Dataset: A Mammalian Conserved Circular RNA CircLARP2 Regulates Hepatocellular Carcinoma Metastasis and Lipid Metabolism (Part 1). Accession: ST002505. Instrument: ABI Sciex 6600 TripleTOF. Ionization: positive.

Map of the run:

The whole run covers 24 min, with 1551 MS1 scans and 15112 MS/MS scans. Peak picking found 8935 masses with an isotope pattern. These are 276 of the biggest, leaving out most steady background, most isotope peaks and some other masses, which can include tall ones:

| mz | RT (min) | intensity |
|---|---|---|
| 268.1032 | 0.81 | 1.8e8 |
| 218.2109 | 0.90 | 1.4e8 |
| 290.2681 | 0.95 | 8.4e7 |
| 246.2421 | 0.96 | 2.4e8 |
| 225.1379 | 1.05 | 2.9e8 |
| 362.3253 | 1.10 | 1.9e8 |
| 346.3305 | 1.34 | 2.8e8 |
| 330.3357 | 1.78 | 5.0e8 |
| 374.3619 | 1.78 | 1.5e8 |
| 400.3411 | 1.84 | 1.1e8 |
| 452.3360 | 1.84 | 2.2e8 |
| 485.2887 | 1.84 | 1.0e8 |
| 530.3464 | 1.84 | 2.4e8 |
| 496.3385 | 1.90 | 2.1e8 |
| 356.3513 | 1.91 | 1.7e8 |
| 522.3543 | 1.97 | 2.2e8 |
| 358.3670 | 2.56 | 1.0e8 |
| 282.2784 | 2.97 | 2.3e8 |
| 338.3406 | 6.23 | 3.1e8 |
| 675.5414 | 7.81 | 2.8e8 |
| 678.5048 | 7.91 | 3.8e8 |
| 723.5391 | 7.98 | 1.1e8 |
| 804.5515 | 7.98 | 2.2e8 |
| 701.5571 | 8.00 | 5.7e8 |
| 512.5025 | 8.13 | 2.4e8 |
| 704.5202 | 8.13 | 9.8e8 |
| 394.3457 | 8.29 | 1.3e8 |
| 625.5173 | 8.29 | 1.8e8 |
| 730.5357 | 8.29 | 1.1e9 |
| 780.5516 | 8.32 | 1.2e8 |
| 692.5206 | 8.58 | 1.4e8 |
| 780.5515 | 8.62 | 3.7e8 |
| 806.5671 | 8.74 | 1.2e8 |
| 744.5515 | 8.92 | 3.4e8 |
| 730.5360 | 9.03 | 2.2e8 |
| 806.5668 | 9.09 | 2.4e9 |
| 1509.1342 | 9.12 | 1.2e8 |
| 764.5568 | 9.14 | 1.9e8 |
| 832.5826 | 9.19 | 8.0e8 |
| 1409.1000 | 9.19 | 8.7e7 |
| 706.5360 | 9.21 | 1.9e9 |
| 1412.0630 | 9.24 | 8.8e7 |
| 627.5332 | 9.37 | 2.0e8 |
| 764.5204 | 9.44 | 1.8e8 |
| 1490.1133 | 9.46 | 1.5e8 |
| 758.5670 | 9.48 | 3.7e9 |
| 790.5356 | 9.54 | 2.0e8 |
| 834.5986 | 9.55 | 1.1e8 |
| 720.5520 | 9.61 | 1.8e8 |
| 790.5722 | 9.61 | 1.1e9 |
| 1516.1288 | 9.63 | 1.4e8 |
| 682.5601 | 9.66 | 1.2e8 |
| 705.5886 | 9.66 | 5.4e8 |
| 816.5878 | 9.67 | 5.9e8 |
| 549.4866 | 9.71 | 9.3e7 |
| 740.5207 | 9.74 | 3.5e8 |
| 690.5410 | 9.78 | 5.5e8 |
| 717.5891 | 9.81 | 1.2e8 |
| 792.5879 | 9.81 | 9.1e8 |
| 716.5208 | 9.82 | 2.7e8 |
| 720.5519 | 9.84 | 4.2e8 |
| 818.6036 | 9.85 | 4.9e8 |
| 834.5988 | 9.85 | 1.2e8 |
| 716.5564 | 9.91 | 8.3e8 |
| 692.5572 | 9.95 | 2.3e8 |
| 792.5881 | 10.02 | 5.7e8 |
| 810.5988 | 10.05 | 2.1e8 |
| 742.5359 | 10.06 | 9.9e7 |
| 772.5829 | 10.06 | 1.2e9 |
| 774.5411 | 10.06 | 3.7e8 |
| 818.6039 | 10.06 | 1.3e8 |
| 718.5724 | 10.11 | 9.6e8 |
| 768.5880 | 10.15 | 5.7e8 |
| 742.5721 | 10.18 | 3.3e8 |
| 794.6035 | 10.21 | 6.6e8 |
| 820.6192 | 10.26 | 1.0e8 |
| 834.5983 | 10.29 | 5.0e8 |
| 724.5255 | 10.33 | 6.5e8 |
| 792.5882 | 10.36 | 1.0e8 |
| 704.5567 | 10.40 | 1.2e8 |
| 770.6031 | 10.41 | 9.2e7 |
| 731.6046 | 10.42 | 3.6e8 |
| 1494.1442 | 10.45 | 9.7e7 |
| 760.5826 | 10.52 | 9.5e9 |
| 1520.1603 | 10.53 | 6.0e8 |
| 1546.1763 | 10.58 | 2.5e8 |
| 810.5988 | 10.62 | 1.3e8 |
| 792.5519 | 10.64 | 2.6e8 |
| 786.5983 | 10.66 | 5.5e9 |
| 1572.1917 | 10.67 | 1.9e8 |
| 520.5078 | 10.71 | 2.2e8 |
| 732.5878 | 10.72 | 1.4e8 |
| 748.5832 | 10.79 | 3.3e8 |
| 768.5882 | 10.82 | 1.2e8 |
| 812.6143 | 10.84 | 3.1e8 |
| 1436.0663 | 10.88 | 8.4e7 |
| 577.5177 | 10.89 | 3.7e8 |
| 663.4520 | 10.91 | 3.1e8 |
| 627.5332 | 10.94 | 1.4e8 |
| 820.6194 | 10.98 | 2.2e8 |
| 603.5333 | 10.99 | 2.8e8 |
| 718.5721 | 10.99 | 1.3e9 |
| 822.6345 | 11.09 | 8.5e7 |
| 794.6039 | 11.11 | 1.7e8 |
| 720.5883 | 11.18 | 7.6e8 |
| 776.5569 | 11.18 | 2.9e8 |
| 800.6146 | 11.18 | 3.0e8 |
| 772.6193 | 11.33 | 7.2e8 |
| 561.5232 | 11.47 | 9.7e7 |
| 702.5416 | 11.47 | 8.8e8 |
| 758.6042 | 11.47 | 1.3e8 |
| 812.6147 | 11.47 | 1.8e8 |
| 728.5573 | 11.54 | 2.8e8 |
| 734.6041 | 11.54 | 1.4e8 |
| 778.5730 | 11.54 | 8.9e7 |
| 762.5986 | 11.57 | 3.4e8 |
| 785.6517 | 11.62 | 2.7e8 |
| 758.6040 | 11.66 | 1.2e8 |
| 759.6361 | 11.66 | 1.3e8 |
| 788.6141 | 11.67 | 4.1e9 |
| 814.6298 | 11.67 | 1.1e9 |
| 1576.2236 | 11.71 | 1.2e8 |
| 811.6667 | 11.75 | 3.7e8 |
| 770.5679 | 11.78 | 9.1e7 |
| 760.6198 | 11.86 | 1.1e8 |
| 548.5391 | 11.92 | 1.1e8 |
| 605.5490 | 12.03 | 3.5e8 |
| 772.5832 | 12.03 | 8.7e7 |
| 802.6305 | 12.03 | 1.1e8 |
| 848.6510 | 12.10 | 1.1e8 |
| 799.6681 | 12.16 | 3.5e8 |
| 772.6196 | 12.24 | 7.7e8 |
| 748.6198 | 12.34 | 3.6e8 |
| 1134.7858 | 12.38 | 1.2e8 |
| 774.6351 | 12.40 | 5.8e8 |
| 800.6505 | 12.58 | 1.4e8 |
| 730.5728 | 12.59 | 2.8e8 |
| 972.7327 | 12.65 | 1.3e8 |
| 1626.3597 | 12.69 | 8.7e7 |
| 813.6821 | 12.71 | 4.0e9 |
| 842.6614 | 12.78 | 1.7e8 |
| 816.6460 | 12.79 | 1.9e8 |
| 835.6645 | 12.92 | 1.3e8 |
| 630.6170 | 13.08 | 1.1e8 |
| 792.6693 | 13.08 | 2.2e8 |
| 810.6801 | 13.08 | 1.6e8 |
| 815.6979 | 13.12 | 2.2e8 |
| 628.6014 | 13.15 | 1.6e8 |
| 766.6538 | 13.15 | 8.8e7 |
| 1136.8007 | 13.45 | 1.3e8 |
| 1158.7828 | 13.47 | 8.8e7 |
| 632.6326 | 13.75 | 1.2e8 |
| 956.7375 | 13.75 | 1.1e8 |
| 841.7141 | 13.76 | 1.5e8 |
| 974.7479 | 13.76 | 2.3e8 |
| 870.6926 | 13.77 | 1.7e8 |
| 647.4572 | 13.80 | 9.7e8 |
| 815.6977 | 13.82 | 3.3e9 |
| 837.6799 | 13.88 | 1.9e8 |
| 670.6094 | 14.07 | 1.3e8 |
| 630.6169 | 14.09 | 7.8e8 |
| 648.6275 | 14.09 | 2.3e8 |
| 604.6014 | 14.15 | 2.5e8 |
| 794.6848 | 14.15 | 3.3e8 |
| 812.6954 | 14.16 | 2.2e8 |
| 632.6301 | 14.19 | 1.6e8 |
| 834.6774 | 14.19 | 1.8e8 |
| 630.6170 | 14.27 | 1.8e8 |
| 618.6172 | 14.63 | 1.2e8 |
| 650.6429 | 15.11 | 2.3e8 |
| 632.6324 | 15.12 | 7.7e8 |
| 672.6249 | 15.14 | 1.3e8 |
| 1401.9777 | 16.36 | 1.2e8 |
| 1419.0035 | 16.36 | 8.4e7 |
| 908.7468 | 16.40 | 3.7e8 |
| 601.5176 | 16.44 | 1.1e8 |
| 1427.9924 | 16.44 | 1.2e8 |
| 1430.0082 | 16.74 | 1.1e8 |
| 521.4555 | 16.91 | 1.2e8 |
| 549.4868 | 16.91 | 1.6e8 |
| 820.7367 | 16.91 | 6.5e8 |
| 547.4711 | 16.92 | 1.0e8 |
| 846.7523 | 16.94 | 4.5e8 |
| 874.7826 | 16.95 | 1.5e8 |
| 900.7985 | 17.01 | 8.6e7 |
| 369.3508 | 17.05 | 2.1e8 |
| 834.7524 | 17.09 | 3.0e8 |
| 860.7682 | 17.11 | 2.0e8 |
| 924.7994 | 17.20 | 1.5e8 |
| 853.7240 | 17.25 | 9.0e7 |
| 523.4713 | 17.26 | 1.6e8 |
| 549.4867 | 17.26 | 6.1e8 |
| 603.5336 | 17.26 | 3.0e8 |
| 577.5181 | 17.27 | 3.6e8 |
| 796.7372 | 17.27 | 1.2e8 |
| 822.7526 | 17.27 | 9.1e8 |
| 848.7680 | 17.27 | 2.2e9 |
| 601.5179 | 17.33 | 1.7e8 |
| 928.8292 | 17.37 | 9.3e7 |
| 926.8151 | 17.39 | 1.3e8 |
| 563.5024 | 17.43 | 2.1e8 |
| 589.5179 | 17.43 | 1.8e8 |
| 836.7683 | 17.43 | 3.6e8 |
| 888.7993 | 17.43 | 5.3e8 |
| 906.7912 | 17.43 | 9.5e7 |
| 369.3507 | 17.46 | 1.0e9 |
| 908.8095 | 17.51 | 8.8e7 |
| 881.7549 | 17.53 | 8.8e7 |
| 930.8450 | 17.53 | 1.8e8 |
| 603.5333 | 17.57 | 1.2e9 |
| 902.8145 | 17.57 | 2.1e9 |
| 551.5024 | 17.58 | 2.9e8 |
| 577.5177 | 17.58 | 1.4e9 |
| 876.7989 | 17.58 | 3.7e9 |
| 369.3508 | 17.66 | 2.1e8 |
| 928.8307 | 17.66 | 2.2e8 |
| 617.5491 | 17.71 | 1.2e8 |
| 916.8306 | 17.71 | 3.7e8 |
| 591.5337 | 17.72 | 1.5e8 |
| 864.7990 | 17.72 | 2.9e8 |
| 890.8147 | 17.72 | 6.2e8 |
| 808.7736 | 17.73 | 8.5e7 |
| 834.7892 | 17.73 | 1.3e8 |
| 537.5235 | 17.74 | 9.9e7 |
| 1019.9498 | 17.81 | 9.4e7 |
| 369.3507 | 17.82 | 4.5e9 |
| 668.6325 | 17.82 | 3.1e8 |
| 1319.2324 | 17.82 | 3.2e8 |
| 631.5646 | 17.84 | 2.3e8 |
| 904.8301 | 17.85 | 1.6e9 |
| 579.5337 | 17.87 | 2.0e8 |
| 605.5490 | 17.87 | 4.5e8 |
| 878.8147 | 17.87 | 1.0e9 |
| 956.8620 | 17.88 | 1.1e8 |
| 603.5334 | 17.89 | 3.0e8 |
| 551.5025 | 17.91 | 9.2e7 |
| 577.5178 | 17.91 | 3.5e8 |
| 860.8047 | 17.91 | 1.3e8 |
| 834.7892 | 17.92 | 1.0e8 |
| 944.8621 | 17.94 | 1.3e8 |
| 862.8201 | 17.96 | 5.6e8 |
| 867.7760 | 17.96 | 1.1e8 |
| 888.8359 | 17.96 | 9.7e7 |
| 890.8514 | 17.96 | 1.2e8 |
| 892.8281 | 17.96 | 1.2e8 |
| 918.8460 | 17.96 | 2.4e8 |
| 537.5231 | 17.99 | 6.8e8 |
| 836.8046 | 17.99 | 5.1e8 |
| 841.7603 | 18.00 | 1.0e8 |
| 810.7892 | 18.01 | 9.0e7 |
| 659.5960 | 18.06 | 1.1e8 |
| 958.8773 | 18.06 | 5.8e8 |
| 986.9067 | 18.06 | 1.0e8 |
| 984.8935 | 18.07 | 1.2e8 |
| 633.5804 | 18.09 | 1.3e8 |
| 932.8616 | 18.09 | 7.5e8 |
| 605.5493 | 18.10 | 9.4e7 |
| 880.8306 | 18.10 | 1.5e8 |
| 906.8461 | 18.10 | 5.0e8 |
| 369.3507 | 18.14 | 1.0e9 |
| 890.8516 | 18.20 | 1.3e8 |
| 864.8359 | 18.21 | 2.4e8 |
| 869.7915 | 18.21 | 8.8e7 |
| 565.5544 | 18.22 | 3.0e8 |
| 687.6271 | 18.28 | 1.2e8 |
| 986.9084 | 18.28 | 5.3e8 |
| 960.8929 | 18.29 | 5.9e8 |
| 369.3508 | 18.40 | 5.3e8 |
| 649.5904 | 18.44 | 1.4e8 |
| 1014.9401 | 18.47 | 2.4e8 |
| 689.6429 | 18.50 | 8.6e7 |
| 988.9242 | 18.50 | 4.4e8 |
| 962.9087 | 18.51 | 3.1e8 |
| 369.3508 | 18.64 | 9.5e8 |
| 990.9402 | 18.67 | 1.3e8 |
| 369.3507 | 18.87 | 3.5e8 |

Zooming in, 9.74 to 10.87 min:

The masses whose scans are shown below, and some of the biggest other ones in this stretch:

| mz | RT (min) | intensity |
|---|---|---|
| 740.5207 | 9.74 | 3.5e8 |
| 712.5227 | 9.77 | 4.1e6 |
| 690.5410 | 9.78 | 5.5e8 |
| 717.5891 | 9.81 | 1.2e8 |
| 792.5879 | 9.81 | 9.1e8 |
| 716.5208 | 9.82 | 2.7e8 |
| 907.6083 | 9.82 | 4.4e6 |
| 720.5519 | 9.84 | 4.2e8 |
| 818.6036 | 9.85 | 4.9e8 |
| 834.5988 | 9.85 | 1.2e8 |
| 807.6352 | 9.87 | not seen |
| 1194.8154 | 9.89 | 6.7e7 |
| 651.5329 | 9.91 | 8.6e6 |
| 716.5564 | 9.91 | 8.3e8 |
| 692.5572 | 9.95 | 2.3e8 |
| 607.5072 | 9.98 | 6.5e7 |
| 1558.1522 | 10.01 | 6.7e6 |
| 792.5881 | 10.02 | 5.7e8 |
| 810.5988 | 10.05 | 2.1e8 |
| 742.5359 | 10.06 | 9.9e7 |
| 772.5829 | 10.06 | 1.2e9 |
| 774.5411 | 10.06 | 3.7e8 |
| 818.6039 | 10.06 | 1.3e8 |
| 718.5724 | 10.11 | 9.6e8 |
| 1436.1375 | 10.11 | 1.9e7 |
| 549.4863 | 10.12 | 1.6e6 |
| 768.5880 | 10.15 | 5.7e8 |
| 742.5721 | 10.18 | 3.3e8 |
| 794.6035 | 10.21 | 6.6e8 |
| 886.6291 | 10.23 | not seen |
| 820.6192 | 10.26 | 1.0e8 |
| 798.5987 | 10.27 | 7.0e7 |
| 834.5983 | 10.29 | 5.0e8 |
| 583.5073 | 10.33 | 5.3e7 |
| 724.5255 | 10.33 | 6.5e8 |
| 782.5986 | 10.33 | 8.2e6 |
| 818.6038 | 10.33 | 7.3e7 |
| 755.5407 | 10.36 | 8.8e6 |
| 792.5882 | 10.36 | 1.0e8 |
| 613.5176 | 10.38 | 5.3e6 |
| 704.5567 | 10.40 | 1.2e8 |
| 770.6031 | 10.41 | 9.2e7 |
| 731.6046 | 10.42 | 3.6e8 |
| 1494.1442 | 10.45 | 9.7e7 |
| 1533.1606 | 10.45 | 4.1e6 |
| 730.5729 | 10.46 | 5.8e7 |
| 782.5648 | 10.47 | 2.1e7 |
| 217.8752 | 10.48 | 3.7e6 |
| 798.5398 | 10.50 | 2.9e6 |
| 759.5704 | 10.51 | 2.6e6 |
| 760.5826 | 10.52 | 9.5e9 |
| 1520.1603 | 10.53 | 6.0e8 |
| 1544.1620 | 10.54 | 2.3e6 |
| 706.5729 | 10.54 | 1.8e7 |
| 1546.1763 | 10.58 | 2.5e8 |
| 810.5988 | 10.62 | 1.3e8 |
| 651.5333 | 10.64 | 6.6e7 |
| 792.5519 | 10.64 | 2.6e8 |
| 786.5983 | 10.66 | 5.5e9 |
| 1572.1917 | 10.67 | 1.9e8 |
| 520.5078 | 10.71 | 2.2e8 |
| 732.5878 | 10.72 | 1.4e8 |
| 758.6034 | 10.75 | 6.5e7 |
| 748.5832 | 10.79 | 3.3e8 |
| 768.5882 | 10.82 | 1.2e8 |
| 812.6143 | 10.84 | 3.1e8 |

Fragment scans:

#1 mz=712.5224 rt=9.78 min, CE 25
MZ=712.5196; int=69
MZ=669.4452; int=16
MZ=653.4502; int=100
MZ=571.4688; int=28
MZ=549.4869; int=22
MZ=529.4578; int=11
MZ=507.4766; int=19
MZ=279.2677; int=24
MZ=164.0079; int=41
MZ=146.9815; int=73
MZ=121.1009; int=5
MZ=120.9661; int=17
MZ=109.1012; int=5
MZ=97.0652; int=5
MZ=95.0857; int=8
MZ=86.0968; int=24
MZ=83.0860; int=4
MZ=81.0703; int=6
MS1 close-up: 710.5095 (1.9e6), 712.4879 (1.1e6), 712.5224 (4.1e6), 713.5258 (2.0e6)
Neutral losses: C3H9N to 653.4502. Fragments with one fitting formula: 109.1012 C8H13+, 95.0857 C7H11+, 86.0968 C5H12N+, 81.0703 C6H9+. Candidate ion formulas, none certain: C38H76NNaO7P+, score 0.43.

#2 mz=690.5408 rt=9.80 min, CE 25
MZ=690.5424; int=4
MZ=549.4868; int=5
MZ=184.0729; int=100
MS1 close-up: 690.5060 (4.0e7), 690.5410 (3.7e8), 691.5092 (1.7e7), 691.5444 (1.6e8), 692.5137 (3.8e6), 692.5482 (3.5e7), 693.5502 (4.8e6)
[M+H]+ of PC O-30:1, C38H76NO7P (rule-based lipid annotation).
Peak formulas, by exact mass: 184.0729 C5H15NO4P+; 549.4868 C35H65O4+; 690.5424 C38H77NO7P+ precursor

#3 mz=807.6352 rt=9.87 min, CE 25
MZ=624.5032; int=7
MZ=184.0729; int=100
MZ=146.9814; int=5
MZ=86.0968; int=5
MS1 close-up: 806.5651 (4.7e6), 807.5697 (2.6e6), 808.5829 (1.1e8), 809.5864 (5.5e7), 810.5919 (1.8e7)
A weak lead: SM 42:5;O2, C47H87N2O6P, [M+H]+. (p = 0.69).
Peak formulas, by exact mass: 86.0968 C5H12N+; 184.0729 C5H15NO4P+

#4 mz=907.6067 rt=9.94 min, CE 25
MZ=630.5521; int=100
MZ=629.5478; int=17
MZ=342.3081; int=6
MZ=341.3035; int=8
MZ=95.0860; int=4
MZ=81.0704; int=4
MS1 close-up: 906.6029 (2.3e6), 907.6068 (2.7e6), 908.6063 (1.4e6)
[M+NH4]+ of PI 38:3, C47H85O13P. The selected precursor is its M+1 isotope peak. (p = 0.91)

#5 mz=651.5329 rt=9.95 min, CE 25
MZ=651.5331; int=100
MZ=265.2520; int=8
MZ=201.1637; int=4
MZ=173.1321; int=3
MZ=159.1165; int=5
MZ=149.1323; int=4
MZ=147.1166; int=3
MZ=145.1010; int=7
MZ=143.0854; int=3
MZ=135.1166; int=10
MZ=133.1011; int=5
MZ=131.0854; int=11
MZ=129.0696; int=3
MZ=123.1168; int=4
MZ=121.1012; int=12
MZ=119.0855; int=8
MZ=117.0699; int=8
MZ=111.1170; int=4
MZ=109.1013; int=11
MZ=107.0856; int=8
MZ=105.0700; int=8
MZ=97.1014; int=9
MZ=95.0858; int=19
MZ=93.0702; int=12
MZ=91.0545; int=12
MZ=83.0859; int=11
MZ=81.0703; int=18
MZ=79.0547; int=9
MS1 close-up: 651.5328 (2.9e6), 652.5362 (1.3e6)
Tentative composition C43H71O4+.
Peak formulas, by exact mass: 79.0547 C6H7+; 81.0703 C6H9+; 83.0859 C6H11+; 91.0545 C7H7+; 93.0702 C7H9+; 95.0858 C7H11+; 97.1014 C7H13+; 105.0700 C8H9+; 107.0856 C8H11+; 109.1013 C8H13+; 111.1170 C8H15+; 117.0699 C9H9+; 119.0855 C9H11+; 121.1012 C9H13+; 123.1168 C9H15+; 129.0696 C10H9+; 131.0854 C10H11+; 133.1011 C10H13+; 135.1166 C10H15+; 143.0854 C11H11+; 145.1010 C11H13+; 147.1166 C11H15+; 149.1323 C11H17+; 159.1165 C12H15+; 173.1321 C13H17+; 201.1637 C15H21+; 265.2520 C18H33O+; 651.5331 C43H71O4+ precursor

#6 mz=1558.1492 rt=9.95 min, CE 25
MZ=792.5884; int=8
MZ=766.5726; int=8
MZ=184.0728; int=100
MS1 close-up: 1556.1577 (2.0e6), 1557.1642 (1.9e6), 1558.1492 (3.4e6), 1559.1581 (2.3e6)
A weak lead: PC O-36:4, C44H82NO7P, [2M+Na]+. This ion alone may not settle the call. (p = 0.63)

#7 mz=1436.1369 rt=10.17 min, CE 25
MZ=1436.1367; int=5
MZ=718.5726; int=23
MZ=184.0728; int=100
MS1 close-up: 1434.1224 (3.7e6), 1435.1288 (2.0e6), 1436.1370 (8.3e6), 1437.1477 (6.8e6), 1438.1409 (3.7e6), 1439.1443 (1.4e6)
Probably PC O-32:1, C40H80NO7P, as [2M+H]+. This ion alone may not settle the call. (p = 0.82).
Peak formulas, by exact mass: 184.0728 C5H15NO4P+; 1436.1367 C80H161N2O14P2+ precursor

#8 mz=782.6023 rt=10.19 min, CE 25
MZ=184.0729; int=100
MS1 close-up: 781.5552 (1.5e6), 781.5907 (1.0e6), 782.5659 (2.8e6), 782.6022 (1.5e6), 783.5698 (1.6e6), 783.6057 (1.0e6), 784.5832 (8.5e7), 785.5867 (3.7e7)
Tentative composition C45H85NO7P+. (p = 0.85) The spectrum may be mixed.
Peak formulas, by exact mass: 184.0729 C5H15NO4P+

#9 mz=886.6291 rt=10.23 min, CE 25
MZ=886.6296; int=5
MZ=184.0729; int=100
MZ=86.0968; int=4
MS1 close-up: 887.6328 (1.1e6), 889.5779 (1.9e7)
Ion C52H89NO8P+, likely [M+H]+ of C52H88NO8P; structure open. (p = 0.88). Class: Glycerophospholipids.
Peak formulas, by exact mass: 86.0968 C5H12N+; 184.0729 C5H15NO4P+; 886.6296 C52H89NO8P+ precursor

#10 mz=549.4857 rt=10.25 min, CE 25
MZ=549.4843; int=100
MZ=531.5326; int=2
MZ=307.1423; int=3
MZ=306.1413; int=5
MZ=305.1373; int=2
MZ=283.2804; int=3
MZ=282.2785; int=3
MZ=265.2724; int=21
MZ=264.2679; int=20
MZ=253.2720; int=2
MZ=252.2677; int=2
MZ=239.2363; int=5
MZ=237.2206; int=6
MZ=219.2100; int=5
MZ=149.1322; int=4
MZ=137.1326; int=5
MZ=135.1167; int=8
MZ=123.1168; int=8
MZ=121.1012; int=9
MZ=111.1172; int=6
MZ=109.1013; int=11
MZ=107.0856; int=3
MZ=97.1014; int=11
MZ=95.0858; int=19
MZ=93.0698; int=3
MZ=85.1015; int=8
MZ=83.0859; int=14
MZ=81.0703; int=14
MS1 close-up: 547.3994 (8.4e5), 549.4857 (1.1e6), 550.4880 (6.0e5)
Fragments with one fitting formula: 149.1322 C11H17+, 137.1326 C10H17+, 135.1167 C10H15+, 123.1168 C9H15+, 121.1012 C9H13+, 111.1172 C8H15+, 109.1013 C8H13+, 107.0856 C8H11+, 97.1014 C7H13+, 95.0858 C7H11+, 93.0698 C7H9+, 85.1015 C6H13+, 83.0859 C6H11+, 81.0703 C6H9+.

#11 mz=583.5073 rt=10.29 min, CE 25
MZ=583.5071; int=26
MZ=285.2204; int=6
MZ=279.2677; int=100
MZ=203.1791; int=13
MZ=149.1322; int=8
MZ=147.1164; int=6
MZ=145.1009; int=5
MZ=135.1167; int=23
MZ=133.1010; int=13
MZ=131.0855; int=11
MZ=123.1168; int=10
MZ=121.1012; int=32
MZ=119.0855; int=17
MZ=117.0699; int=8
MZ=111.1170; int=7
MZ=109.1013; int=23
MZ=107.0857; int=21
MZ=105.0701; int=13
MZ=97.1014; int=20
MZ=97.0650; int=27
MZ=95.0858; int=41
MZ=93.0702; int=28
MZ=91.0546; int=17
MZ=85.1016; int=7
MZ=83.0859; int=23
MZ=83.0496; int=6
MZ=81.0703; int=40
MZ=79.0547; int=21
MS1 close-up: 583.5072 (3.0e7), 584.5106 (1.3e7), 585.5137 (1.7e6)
Tentative composition C39H67O3+.
Peak formulas, by exact mass: 79.0547 C6H7+; 81.0703 C6H9+; 83.0496 C5H7O+; 83.0859 C6H11+; 85.1016 C6H13+; 91.0546 C7H7+; 93.0702 C7H9+; 95.0858 C7H11+; 97.0650 C6H9O+; 97.1014 C7H13+; 105.0701 C8H9+; 107.0857 C8H11+; 109.1013 C8H13+; 111.1170 C8H15+; 117.0699 C9H9+; 119.0855 C9H11+; 121.1012 C9H13+; 123.1168 C9H15+; 131.0855 C10H11+; 133.1010 C10H13+; 135.1167 C10H15+; 145.1009 C11H13+; 147.1164 C11H15+; 149.1322 C11H17+; 203.1791 C15H23+; 279.2677 C19H35O+; 583.5071 C39H67O3+ precursor

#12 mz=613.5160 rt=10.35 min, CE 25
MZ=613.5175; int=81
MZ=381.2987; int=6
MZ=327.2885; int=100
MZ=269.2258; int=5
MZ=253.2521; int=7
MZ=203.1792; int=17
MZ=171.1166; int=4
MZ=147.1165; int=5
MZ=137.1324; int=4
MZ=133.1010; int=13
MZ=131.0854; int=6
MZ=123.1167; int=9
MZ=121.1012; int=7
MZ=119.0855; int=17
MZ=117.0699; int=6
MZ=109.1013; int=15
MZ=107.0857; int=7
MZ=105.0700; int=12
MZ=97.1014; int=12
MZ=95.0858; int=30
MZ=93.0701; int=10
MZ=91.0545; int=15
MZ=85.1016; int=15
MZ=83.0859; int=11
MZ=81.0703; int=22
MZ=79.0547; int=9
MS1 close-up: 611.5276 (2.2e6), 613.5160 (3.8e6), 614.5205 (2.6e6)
Tentative composition C40H69O4+.
Peak formulas, by exact mass: 79.0547 C6H7+; 81.0703 C6H9+; 83.0859 C6H11+; 85.1016 C6H13+; 91.0545 C7H7+; 93.0701 C7H9+; 95.0858 C7H11+; 97.1014 C7H13+; 105.0700 C8H9+; 107.0857 C8H11+; 109.1013 C8H13+; 117.0699 C9H9+; 119.0855 C9H11+; 121.1012 C9H13+; 123.1167 C9H15+; 131.0854 C10H11+; 133.1010 C10H13+; 137.1324 C10H17+; 147.1165 C11H15+; 171.1166 C13H15+; 203.1792 C15H23+; 253.2521 C17H33O+; 269.2258 C20H29+; 327.2885 C20H39O3+; 613.5175 C40H69O4+ precursor

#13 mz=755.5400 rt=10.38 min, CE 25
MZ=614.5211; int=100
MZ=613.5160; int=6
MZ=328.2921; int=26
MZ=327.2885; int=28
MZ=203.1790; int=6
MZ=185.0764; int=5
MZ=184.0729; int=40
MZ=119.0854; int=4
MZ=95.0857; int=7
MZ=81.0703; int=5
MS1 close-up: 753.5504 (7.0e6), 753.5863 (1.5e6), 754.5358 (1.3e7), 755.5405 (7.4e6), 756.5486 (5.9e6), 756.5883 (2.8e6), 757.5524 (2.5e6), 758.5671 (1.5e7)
Ion formula C42H77NO8P+; adduct and structure open. (p = 0.96) Class: Glycerophospholipids. The selected precursor is its M+1 isotope peak.

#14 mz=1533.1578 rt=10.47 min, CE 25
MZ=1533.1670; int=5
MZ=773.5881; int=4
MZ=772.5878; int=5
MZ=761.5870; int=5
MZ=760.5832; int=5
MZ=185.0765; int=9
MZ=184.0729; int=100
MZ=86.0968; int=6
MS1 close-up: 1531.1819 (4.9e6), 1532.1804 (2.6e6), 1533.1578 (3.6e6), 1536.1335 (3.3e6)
A weak lead: PC 34:2, C42H80NO8P, [2M+NH4]+. This ion alone may not settle the call. (p = 0.50).
Peak formulas, by exact mass: 86.0968 C5H12N+; 184.0729 C5H15NO4P+; 1533.1670 C84H164N3O16P2+ precursor

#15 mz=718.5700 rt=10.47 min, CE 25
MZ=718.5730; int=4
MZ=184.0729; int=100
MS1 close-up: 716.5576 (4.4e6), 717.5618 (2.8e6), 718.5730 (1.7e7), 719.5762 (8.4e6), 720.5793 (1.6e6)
This mass peaks at the same time as that of scan 7, and the two masses fit one molecule, C40H80NO7P, as [2M+H]+ there and [M+H]+ here. [M+H]+ of PC O-32:1, C40H80NO7P. (p = 0.97).
Peak formulas, by exact mass: 184.0729 C5H15NO4P+; 718.5730 C40H81NO7P+ precursor

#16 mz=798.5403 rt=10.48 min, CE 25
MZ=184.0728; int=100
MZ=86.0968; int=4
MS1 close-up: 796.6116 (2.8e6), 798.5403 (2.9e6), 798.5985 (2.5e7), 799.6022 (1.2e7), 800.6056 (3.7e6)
Probably PC 34:1, C42H82NO8P, as [M+K]+. This ion alone may not settle the call. (p = 0.85) The spectrum may be mixed.
Peak formulas, by exact mass: 86.0968 C5H12N+

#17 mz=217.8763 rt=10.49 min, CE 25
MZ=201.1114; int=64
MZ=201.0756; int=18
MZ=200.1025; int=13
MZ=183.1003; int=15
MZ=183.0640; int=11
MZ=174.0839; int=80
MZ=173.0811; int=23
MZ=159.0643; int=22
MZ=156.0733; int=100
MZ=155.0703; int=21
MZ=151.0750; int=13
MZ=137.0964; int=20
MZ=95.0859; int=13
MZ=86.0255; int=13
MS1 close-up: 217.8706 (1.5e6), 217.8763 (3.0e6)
No confident match or formula.

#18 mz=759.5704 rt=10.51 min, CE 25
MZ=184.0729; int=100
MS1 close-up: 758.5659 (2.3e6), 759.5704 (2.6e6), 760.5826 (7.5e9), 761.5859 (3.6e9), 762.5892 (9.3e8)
A weak lead: PC 34:2, C42H80NO8P, [M+H]+. The selected precursor is its M+1 isotope peak. (p = 0.50)

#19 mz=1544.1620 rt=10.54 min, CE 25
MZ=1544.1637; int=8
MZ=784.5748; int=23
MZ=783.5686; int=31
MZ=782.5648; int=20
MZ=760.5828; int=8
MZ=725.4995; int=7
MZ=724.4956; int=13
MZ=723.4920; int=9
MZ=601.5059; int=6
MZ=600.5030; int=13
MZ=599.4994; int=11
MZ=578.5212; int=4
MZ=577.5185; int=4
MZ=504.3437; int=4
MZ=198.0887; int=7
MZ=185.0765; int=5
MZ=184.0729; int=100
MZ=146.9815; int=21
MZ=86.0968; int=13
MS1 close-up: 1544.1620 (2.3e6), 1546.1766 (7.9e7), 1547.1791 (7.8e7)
Tentative composition C86H165N2O16P2+. This ion alone may not settle the call. Some main peaks are unassigned, so the spectrum may be mixed.

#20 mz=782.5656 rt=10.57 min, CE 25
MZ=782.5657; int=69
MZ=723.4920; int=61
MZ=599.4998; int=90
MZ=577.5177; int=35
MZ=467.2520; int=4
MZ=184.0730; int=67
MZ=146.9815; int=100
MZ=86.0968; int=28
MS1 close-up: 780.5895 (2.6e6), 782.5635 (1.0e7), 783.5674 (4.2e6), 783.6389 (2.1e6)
Appears at about the same time as scan 16, and together they fit one molecule, C42H82NO8P, as [M+K]+ there and [M+Na]+ here. [M+Na]+ of PC 34:1, C42H82NO8P. (p = 0.96).
Peak formulas, by exact mass: 86.0968 C5H12N+; 146.9815 C2H5NaO4P+; 599.4998 C37H68NaO4+; 723.4920 C39H73NaO8P+ (C3H9N lost); 782.5657 C42H82NNaO8P+ precursor

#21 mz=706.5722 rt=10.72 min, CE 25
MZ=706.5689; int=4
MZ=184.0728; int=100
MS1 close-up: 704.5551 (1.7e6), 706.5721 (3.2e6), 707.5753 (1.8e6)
Ion C39H81NO7P+, likely [M+H]+ of C39H80NO7P; structure open. (p = 0.89). Class: Glycerophospholipids.
Peak formulas, by exact mass: 184.0728 C5H15NO4P+; 706.5689 C39H81NO7P+ precursor

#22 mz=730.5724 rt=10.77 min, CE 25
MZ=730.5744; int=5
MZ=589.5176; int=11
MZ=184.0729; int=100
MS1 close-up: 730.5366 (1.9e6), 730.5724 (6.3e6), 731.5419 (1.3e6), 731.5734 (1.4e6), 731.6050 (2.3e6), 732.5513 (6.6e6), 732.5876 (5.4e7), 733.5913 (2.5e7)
Ion formula C41H81NO7P+; adduct and structure open. (p = 0.99). Class: Glycerophospholipids.
Peak formulas, by exact mass: 184.0729 C5H15NO4P+; 589.5176 C38H69O4+; 730.5744 C41H81NO7P+ precursor

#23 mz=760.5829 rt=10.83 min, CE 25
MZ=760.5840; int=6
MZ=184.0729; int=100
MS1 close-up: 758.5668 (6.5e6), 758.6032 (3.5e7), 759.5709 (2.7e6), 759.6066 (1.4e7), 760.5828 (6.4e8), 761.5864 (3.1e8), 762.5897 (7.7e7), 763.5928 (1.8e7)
This mass peaks at the same time as that of scan 16, and together they fit one molecule, C42H82NO8P, as [M+K]+ there and [M+H]+ here. The ion is then C42H83NO8P+.
Peak formulas, by exact mass: 184.0729 C5H15NO4P+; 760.5840 C42H83NO8P+ precursor

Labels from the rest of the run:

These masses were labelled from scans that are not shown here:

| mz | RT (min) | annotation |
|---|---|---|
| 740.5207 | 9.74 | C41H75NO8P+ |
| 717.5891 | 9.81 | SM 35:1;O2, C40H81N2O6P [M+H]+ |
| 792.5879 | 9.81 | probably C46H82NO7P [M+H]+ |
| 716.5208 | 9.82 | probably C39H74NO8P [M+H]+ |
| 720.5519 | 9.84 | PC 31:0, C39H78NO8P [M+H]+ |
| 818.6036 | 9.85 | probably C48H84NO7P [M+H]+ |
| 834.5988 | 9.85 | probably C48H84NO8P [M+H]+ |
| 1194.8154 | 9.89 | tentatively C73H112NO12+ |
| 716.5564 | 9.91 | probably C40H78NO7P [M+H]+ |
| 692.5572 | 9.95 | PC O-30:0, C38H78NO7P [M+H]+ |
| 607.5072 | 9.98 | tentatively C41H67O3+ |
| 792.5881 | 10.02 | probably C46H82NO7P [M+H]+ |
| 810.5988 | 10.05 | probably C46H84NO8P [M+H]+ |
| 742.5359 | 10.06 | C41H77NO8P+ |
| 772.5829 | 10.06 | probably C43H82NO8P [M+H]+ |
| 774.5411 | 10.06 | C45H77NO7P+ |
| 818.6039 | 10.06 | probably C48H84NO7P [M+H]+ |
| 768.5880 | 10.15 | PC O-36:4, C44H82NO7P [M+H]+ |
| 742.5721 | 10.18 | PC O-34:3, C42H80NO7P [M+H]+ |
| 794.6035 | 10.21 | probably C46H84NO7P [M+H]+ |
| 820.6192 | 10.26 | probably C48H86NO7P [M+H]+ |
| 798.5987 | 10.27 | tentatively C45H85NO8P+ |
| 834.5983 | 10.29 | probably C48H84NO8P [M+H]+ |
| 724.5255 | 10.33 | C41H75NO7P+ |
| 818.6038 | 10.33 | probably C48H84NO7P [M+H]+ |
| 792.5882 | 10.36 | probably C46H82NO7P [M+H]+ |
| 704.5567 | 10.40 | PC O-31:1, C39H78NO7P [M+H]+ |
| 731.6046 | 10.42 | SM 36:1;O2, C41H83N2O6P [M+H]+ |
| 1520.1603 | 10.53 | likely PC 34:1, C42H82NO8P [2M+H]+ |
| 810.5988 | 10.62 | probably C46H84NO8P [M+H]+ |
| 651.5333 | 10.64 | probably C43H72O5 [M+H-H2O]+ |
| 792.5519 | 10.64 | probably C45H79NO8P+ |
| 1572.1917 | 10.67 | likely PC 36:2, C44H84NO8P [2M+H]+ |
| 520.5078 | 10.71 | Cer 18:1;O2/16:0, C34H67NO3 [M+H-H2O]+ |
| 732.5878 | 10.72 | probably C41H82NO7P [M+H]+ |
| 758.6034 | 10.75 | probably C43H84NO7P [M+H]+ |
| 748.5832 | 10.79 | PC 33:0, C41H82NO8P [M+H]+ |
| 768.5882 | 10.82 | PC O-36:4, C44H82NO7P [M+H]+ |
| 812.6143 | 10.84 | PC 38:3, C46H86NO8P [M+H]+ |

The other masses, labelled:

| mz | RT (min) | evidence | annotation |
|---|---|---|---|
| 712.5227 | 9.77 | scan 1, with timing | probably [M+Na]+ of the molecule that gives 690.5410 (PC O-30:1) |
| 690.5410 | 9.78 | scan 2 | PC O-30:1, C38H76NO7P [M+H]+ |
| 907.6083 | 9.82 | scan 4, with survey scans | probably an isotope peak of 906.6040 |
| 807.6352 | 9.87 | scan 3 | tentatively SM 42:5;O2, C47H87N2O6P [M+H]+ (not in the survey scan, so doubtful) |
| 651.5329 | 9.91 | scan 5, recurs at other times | tentatively C43H71O4+ (perhaps background, or a peak's tail) |
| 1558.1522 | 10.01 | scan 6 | tentatively PC O-36:4, C44H82NO7P [2M+Na]+ |
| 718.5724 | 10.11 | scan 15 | PC O-32:1, C40H80NO7P [M+H]+ |
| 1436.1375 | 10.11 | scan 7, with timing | probably [2M+H]+ of the molecule that gives 718.5724 (PC O-32:1) |
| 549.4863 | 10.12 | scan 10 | unknown |
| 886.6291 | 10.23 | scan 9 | probably C52H88NO8P [M+H]+ (not in the survey scan, so doubtful) |
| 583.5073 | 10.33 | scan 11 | tentatively C39H67O3+ |
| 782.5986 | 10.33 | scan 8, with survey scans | probably an isotope peak of 780.5883, and not the ion that its scan alone suggests |
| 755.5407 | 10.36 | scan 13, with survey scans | probably an isotope peak of 754.5359 |
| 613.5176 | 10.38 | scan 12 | tentatively C40H69O4+ |
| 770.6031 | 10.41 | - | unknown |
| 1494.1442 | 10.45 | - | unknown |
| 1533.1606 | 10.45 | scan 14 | tentatively PC 34:2, C42H80NO8P [2M+NH4]+ |
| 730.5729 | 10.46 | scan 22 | C41H81NO7P+ |
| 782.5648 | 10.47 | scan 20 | PC 34:1, C42H82NO8P [M+Na]+ |
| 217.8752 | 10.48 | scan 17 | unknown |
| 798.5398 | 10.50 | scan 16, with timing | probably [M+K]+ of the molecule that gives 782.5648 (PC 34:1) |
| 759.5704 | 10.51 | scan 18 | perhaps an isotope peak of C42H81NO8P+ |
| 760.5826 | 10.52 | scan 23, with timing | probably [M+H]+ of the molecule that gives 782.5648 (PC 34:1) |
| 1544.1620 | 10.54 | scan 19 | tentatively C86H165N2O16P2+ (the spectrum may be mixed) |
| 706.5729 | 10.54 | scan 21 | probably C39H80NO7P [M+H]+ |
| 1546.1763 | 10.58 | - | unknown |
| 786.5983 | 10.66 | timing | probably [M+H]+ of the molecule that gives 1572.1917 (likely PC 36:2) |

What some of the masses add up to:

- At 9.78 min, 2 masses probably come from one molecule, PC O-30:1 (C38H76NO7P): 690.5410 [M+H]+ and 712.5227 [M+Na]+.
- At 10.11 min, 2 masses probably come from one molecule, PC O-32:1 (C40H80NO7P): 718.5724 [M+H]+ and 1436.1375 [2M+H]+.
- At 10.47 min, 3 masses probably come from one molecule, PC 34:1 (C42H82NO8P): 782.5648 [M+Na]+, 760.5826 [M+H]+ and 798.5398 [M+K]+.
- At 10.67 min, 2 masses probably come from one molecule, likely PC 36:2 (C44H84NO8P): 1572.1917 [2M+H]+ and 786.5983 [M+H]+.